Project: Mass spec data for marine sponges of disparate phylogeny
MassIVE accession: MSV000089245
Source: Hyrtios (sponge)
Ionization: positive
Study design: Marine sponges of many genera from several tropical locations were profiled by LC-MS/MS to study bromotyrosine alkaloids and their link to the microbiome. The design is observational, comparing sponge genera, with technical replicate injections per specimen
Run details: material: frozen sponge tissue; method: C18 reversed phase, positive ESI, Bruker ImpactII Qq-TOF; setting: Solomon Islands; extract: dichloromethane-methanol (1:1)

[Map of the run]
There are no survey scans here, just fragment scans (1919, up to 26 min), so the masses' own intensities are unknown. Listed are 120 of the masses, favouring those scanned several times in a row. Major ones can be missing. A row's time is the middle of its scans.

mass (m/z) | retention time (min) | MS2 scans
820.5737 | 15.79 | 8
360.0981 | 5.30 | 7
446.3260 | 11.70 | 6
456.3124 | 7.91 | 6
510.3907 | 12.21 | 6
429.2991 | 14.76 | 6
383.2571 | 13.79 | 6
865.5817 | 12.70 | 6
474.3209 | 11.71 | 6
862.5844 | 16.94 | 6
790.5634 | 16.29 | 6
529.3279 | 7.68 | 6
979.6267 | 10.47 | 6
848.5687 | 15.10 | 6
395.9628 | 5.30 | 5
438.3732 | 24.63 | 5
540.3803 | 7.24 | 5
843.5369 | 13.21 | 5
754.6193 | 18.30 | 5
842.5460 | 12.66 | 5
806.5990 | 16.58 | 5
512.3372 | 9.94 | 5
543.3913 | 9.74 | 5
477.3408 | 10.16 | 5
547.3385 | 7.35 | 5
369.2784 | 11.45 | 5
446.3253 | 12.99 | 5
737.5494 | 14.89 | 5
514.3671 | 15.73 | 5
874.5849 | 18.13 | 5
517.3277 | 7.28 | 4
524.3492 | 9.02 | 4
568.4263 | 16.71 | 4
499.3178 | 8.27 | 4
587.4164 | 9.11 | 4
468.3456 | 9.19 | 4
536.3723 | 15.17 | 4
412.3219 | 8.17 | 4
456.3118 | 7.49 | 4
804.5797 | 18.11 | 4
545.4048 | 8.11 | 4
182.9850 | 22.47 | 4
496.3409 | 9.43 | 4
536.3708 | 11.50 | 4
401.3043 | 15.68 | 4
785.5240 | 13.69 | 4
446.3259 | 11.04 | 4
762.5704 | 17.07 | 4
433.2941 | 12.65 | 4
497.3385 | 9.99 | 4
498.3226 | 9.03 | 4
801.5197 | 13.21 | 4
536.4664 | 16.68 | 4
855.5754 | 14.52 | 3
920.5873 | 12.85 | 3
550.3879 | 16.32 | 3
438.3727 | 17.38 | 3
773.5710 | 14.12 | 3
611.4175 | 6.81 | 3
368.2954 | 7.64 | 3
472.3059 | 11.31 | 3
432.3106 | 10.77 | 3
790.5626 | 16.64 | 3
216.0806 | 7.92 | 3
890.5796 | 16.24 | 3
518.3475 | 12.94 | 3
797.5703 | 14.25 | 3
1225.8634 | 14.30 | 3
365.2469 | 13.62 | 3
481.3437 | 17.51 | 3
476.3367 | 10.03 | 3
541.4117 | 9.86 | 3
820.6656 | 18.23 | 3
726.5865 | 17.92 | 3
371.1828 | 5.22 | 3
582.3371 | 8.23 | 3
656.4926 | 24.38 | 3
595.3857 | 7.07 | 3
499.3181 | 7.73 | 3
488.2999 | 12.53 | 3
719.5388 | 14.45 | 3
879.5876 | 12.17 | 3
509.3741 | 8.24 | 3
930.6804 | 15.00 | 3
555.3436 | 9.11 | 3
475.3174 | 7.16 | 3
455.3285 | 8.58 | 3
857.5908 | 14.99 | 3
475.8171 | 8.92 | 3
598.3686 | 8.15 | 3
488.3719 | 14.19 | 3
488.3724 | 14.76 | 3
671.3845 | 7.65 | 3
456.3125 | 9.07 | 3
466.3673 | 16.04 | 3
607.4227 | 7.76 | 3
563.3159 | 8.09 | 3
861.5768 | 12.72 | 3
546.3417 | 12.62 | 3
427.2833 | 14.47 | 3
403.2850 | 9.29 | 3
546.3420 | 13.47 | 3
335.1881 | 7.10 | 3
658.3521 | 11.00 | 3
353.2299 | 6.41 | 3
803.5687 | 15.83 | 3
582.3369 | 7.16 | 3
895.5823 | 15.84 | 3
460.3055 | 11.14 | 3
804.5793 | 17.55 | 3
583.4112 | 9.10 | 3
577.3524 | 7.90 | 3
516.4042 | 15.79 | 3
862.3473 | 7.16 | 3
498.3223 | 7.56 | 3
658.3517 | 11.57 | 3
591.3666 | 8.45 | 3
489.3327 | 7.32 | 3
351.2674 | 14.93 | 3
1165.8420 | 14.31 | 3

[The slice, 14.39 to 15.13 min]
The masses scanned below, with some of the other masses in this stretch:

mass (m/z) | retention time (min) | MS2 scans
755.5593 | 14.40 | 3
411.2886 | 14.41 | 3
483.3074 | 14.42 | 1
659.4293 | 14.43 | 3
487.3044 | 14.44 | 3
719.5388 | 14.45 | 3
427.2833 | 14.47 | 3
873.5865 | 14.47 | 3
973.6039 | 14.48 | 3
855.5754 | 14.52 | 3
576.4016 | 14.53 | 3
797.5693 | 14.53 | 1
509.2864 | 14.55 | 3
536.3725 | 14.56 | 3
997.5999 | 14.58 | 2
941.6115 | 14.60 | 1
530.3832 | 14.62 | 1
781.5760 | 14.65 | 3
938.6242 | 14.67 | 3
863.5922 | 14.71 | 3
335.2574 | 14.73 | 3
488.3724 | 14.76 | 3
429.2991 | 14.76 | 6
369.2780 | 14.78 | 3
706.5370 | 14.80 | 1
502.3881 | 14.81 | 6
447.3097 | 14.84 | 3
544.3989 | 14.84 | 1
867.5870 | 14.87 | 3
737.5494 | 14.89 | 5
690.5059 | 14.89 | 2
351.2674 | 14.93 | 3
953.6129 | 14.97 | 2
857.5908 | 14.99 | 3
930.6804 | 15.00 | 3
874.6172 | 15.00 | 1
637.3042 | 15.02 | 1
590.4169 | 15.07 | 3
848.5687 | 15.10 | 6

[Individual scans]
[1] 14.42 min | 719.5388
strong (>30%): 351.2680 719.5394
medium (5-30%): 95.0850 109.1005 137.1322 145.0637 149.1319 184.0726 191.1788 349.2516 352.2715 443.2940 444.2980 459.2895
Small ions: 149.1319 C11H17+, 137.1322 C10H17+, 109.1005 C8H13+, 95.0850 C7H11+. No formula scored well. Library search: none.

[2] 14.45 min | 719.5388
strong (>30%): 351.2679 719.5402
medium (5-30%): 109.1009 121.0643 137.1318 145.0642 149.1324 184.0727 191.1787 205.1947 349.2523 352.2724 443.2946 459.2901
Small ions: 149.1324 C11H17+, 137.1318 C10H17+, 109.1009 C8H13+. No formula scored well. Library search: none.

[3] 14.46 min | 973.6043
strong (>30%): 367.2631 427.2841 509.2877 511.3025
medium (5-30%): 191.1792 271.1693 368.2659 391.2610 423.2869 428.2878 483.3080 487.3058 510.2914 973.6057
C58H85O12+; most likely C29H42O6 as [2M+H]+. No structure assigned. Another ion of the same compound would help confirm this. Estimated probability 0.85.
Peak formulas, by exact mass: 271.1693 C18H23O2+; 367.2631 C25H35O2+; 391.2610 C27H35O2+; 423.2869 C28H39O3+; 427.2841 C27H39O4+; 483.3080 C30H43O5+; 487.3058 C29H43O6+; 509.2877 C31H41O6+; 511.3025 C31H43O6+; 973.6057 C58H85O12+ precursor

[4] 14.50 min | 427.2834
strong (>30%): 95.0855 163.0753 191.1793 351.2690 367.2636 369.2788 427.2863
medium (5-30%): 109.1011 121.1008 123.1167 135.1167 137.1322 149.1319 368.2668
Composition C27H39O4+; not identified further. Estimated probability 0.99.
Peak formulas, by exact mass: 95.0855 C7H11+; 109.1011 C8H13+; 121.1008 C9H13+; 123.1167 C9H15+; 135.1167 C10H15+; 137.1322 C10H17+; 149.1319 C11H17+; 163.0753 C10H11O2+; 351.2690 C25H35O+ (loss of C2H4O3); 367.2636 C25H35O2+ (loss of C2H4O2); 369.2788 C25H37O2+ (loss of C2H2O2); 427.2863 C27H39O4+ precursor

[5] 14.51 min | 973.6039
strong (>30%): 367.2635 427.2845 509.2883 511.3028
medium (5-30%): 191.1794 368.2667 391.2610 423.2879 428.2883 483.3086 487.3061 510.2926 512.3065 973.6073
C58H85O12+; most likely C29H42O6 as [2M+H]+. No structure assigned. Another ion of the same compound would help confirm this. Estimated probability 0.87.
Peak formulas, by exact mass: 367.2635 C25H35O2+; 391.2610 C27H35O2+; 423.2879 C28H39O3+; 427.2845 C27H39O4+; 483.3086 C30H43O5+; 487.3061 C29H43O6+; 509.2883 C31H41O6+; 511.3028 C31H43O6+; 973.6073 C58H85O12+ precursor

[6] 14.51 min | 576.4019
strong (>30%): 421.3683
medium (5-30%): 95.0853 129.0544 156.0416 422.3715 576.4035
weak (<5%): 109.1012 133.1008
Tentative composition C30H59NO7P+. Estimated probability 0.61.
Peak formulas, by exact mass: 95.0853 C7H11+; 109.1012 C8H13+; 129.0544 C6H9O3+; 133.1008 C10H13+; 156.0416 C3H11NO4P+; 421.3683 C27H49O3+; 576.4035 C30H59NO7P+ precursor

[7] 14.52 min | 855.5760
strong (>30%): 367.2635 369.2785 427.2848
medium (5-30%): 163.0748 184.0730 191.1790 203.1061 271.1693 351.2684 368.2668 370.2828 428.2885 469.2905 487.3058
No formula scored well. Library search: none.

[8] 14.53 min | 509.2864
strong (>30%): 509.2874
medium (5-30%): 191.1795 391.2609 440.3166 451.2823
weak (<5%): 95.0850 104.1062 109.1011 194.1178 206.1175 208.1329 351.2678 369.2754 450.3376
Elutes with scan 3, and the two masses fit one molecule, C29H42O6, as [2M+H]+ there and [M+Na]+ here. The ion is then C29H42NaO6+.
Peak formulas, by exact mass: 95.0850 C7H11+; 109.1011 C8H13+; 351.2678 C25H35O+; 369.2754 C23H38NaO2+; 509.2874 C29H42NaO6+ precursor

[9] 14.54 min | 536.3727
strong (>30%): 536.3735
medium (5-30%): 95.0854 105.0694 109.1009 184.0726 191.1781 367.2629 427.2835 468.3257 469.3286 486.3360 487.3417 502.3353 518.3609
Tentative composition C34H50NO4+. Estimated probability 0.74.
Peak formulas, by exact mass: 95.0854 C7H11+; 105.0694 C8H9+; 109.1009 C8H13+; 367.2629 C25H35O2+; 427.2835 C27H39O4+; 468.3257 C33H42NO+; 486.3360 C33H44NO2+; 518.3609 C34H48NO3+ (loss of H2O); 536.3735 C34H50NO4+ precursor

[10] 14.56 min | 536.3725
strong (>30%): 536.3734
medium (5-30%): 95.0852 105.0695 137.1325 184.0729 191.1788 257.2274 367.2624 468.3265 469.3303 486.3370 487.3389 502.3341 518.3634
Tentative composition C34H50NO4+. Estimated probability 0.74.
Peak formulas, by exact mass: 95.0852 C7H11+; 105.0695 C8H9+; 137.1325 C10H17+; 367.2624 C25H35O2+; 468.3265 C33H42NO+; 486.3370 C33H44NO2+; 518.3634 C34H48NO3+ (loss of H2O); 536.3734 C34H50NO4+ precursor
Structure candidates for C34H49NO4 [M+H]+, most likely first: CCc1ccc(CC2CC34CC2CCC3CC2CC3(C)C5(O)C(OC)C=C(O)C5C2C43C)cc1NCC(C)O, p=0.05; CCc1ccc(CC2CC3CCC4CC3(C2)C2(C)C3C4CC2(C)C2(O)C(OC)CC(=O)C32)cc1NCC(C)O, p=0.05; something else, p=0.90

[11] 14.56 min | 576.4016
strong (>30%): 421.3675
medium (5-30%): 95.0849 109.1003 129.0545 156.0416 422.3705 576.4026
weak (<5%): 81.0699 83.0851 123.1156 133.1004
Tentative composition C30H59NO7P+. Estimated probability 0.61.
Peak formulas, by exact mass: 81.0699 C6H9+; 83.0851 C6H11+; 95.0849 C7H11+; 109.1003 C8H13+; 123.1156 C9H15+; 129.0545 C6H9O3+; 133.1004 C10H13+; 156.0416 C3H11NO4P+; 421.3675 C27H49O3+; 576.4026 C30H59NO7P+ precursor

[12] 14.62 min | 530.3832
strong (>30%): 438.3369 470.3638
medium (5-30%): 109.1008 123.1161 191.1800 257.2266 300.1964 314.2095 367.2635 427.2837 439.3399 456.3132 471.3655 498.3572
C32H52NO5+; most likely C32H51NO5 as [M+H]+. No structure assigned. Estimated probability 0.72.
Peak formulas, by exact mass: 109.1008 C8H13+; 123.1161 C9H15+; 257.2266 C19H29+; 300.1964 C19H26NO2+; 314.2095 C20H28NO2+; 367.2635 C25H35O2+; 427.2837 C27H39O4+; 438.3369 C29H44NO2+ (loss of C3H8O3); 470.3638 C30H48NO3+ (loss of C2H4O2); 498.3572 C31H48NO4+ (loss of CH4O)

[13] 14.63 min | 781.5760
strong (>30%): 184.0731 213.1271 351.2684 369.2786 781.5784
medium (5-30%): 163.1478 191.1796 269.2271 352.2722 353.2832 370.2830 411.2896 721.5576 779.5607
Small ions: 163.1478 C12H19+. No formula scored well. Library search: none.

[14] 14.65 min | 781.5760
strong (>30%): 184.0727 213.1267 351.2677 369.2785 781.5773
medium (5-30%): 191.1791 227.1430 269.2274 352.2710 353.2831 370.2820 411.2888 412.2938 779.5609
No formula scored well. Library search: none.

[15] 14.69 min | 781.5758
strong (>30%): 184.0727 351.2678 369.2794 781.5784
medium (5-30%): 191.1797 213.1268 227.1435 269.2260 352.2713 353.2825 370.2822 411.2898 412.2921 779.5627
No formula scored well. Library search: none.

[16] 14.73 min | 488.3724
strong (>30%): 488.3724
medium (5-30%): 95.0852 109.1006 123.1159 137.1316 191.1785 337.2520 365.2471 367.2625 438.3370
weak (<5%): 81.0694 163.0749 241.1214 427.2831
Small ions: 137.1316 C10H17+, 123.1159 C9H15+, 109.1006 C8H13+, 95.0852 C7H11+, 81.0694 C6H9+. No formula scored well. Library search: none.

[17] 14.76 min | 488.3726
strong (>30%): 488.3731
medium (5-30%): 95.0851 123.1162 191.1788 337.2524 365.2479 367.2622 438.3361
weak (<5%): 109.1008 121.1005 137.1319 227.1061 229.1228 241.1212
Small ions: 137.1319 C10H17+, 123.1162 C9H15+, 121.1005 C9H13+, 109.1008 C8H13+, 95.0851 C7H11+. No formula scored well. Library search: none.

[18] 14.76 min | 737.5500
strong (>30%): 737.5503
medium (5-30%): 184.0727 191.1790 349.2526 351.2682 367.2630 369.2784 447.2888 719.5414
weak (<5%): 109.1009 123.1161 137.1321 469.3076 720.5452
Mass differences fit H2O to 719.5414. Candidate ion formulas, none certain: C50H73O4+, score 0.89. Top candidate: [M+H]+ of C50H72O4. Under C50H73O4+: fragment formulas: 719.5414 C50H71O3+, 469.3076 C33H41O2+, 447.2888 C30H39O3+, 369.2784 C25H37O2+, 367.2630 C25H35O2+, 351.2682 C25H35O+, 349.2526 C25H33O+, 137.1321 C10H17+, 123.1161 C9H15+, 109.1009 C8H13+. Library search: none.

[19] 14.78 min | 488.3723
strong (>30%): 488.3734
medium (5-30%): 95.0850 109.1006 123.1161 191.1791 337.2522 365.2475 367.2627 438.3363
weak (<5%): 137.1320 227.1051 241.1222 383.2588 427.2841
Small ions: 137.1320 C10H17+, 123.1161 C9H15+, 109.1006 C8H13+, 95.0850 C7H11+. No formula scored well. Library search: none.

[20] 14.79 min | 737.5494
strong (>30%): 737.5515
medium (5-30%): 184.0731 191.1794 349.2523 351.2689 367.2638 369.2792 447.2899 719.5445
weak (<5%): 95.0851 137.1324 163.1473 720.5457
Small ions: 163.1473 C12H19+, 137.1324 C10H17+, 95.0851 C7H11+. Candidate ion formulas, none certain: C50H73O4+, score 0.38. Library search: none.

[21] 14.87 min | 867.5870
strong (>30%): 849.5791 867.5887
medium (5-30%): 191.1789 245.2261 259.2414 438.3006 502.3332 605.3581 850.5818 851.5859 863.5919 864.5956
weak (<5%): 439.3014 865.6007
No formula scored well. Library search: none.

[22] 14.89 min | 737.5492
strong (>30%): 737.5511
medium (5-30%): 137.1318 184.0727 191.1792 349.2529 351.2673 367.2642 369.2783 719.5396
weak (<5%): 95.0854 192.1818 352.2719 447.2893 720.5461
Mass differences fit H2O to 719.5396. Small ions: 137.1318 C10H17+, 95.0854 C7H11+. No formula scored well. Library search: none.

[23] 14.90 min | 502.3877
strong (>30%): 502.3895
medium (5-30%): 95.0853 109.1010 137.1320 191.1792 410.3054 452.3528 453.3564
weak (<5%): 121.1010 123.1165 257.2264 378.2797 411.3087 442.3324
Tentative composition C31H52NO4+. Estimated probability 0.78.
Peak formulas, by exact mass: 95.0853 C7H11+; 109.1010 C8H13+; 121.1010 C9H13+; 123.1165 C9H15+; 137.1320 C10H17+; 257.2264 C19H29+; 442.3324 C28H44NO3+ (loss of C3H8O); 452.3528 C30H46NO2+; 502.3895 C31H52NO4+ precursor

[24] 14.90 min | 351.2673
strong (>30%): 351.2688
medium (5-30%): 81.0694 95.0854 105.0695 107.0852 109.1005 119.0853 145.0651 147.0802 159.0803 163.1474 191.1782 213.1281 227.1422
Tentative composition C25H35O+. A better scan would help confirm this. Estimated probability 0.79.
Peak formulas, by exact mass: 81.0694 C6H9+; 95.0854 C7H11+; 105.0695 C8H9+; 107.0852 C8H11+; 109.1005 C8H13+; 119.0853 C9H11+; 145.0651 C10H9O+; 147.0802 C10H11O+; 159.0803 C11H11O+; 163.1474 C12H19+; 227.1422 C16H19O+; 351.2688 C25H35O+ precursor

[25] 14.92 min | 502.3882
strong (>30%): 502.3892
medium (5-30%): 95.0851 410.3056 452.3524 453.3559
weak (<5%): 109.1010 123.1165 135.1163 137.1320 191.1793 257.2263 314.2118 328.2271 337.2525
Tentative composition C31H52NO4+. Estimated probability 0.78.
Peak formulas, by exact mass: 95.0851 C7H11+; 109.1010 C8H13+; 123.1165 C9H15+; 135.1163 C10H15+; 137.1320 C10H17+; 257.2263 C19H29+; 314.2118 C20H28NO2+; 328.2271 C21H30NO2+; 452.3524 C30H46NO2+; 502.3892 C31H52NO4+ precursor

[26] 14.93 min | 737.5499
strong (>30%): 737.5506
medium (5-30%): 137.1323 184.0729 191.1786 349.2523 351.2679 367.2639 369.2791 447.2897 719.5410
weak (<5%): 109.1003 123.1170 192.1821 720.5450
Mass differences fit H2O to 719.5410. Small ions: 137.1323 C10H17+, 123.1170 C9H15+, 109.1003 C8H13+. No formula scored well. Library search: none.

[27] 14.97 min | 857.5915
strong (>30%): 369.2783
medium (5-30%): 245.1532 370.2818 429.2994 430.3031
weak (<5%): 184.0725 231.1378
Tentative composition C54H81O8+. Estimated probability 0.50.
Peak formulas, by exact mass: 231.1378 C15H19O2+; 245.1532 C16H21O2+; 369.2783 C25H37O2+; 429.2994 C27H41O4+

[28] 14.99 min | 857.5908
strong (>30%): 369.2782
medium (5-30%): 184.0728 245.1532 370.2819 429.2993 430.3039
Tentative composition C54H81O8+. Estimated probability 0.50.
Peak formulas, by exact mass: 245.1532 C16H21O2+; 369.2782 C25H37O2+; 429.2993 C27H41O4+

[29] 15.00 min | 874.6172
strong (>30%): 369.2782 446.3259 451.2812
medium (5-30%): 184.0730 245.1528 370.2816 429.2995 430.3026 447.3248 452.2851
C54H84NO8+; most likely C27H40O4 as [2M+NH4]+. No structure assigned. Another ion of the same compound would help confirm this. Estimated probability 0.71.
Peak formulas, by exact mass: 245.1528 C16H21O2+; 369.2782 C25H37O2+; 429.2995 C27H41O4+; 446.3259 C27H44NO4+; 447.3248 C31H43O2+; 451.2812 C29H39O4+

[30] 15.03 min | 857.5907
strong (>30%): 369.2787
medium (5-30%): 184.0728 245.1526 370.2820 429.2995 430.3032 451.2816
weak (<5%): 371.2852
Elutes with scan 29, and together they fit one molecule, C27H40O4, as [2M+NH4]+ there and [2M+H]+ here. The ion is then C54H81O8+.
Peak formulas, by exact mass: 245.1526 C16H21O2+; 369.2787 C25H37O2+; 429.2995 C27H41O4+; 451.2816 C29H39O4+

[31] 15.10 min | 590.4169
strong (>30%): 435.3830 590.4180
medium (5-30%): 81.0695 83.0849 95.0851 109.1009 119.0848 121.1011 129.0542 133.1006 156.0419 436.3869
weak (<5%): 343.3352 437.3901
Tentatively the lipid LPE 26:2 (C31H60NO7P, [M+H]+). Estimated probability 0.68.
Peak formulas, by exact mass: 81.0695 C6H9+; 83.0849 C6H11+; 95.0851 C7H11+; 109.1009 C8H13+; 119.0848 C9H11+; 121.1011 C9H13+; 129.0542 C6H9O3+; 133.1006 C10H13+; 156.0419 C3H11NO4P+; 343.3352 C25H43+; 435.3830 C28H51O3+; 590.4180 C31H61NO7P+ precursor

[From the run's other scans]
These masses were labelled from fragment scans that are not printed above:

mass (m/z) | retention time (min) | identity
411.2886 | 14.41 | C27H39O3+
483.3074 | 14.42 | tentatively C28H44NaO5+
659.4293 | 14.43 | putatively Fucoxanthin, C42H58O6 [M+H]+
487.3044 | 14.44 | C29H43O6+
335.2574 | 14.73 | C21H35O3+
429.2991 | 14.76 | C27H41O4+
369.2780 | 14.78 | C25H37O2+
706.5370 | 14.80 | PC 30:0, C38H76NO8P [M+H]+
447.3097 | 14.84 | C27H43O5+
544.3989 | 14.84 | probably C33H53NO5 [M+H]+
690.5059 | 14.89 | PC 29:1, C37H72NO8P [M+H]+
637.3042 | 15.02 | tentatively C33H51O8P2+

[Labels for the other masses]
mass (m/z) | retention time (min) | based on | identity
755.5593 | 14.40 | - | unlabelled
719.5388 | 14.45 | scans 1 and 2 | unlabelled
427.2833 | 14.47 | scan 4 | C27H39O4+
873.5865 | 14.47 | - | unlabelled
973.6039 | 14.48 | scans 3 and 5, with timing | probably [2M+H]+ of the molecule that gives 509.2864 (C29H42O6)
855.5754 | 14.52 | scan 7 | unlabelled
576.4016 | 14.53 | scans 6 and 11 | tentatively C30H59NO7P+
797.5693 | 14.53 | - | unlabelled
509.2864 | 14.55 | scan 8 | probably C29H42O6 [M+Na]+
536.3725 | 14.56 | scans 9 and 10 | tentatively C34H50NO4+
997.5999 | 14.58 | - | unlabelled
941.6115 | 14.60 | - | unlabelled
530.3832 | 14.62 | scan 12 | probably C32H51NO5 [M+H]+
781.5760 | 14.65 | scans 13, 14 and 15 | unlabelled
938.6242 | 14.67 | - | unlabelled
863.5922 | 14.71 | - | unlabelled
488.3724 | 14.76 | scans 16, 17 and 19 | unlabelled
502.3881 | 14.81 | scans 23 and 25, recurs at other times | tentatively C31H52NO4+ (perhaps background, or a peak's tail)
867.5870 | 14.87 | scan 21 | unlabelled
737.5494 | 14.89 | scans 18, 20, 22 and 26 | unlabelled
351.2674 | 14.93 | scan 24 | tentatively C25H35O+
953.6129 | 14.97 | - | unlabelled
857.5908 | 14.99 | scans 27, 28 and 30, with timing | probably [2M+H]+ of the molecule that gives 874.6172 (C27H40O4)
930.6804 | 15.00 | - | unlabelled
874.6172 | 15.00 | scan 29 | probably C27H40O4 [2M+NH4]+
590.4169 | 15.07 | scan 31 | tentatively LPE 26:2, C31H60NO7P [M+H]+
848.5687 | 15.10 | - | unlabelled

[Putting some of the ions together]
- At 14.55 min, 2 masses probably come from one molecule, C29H42O6: 509.2864 [M+Na]+ and 973.6039 [2M+H]+.
- At 15.00 min, 2 masses probably come from one molecule, C27H40O4: 874.6172 [2M+NH4]+ and 857.5908 [2M+H]+.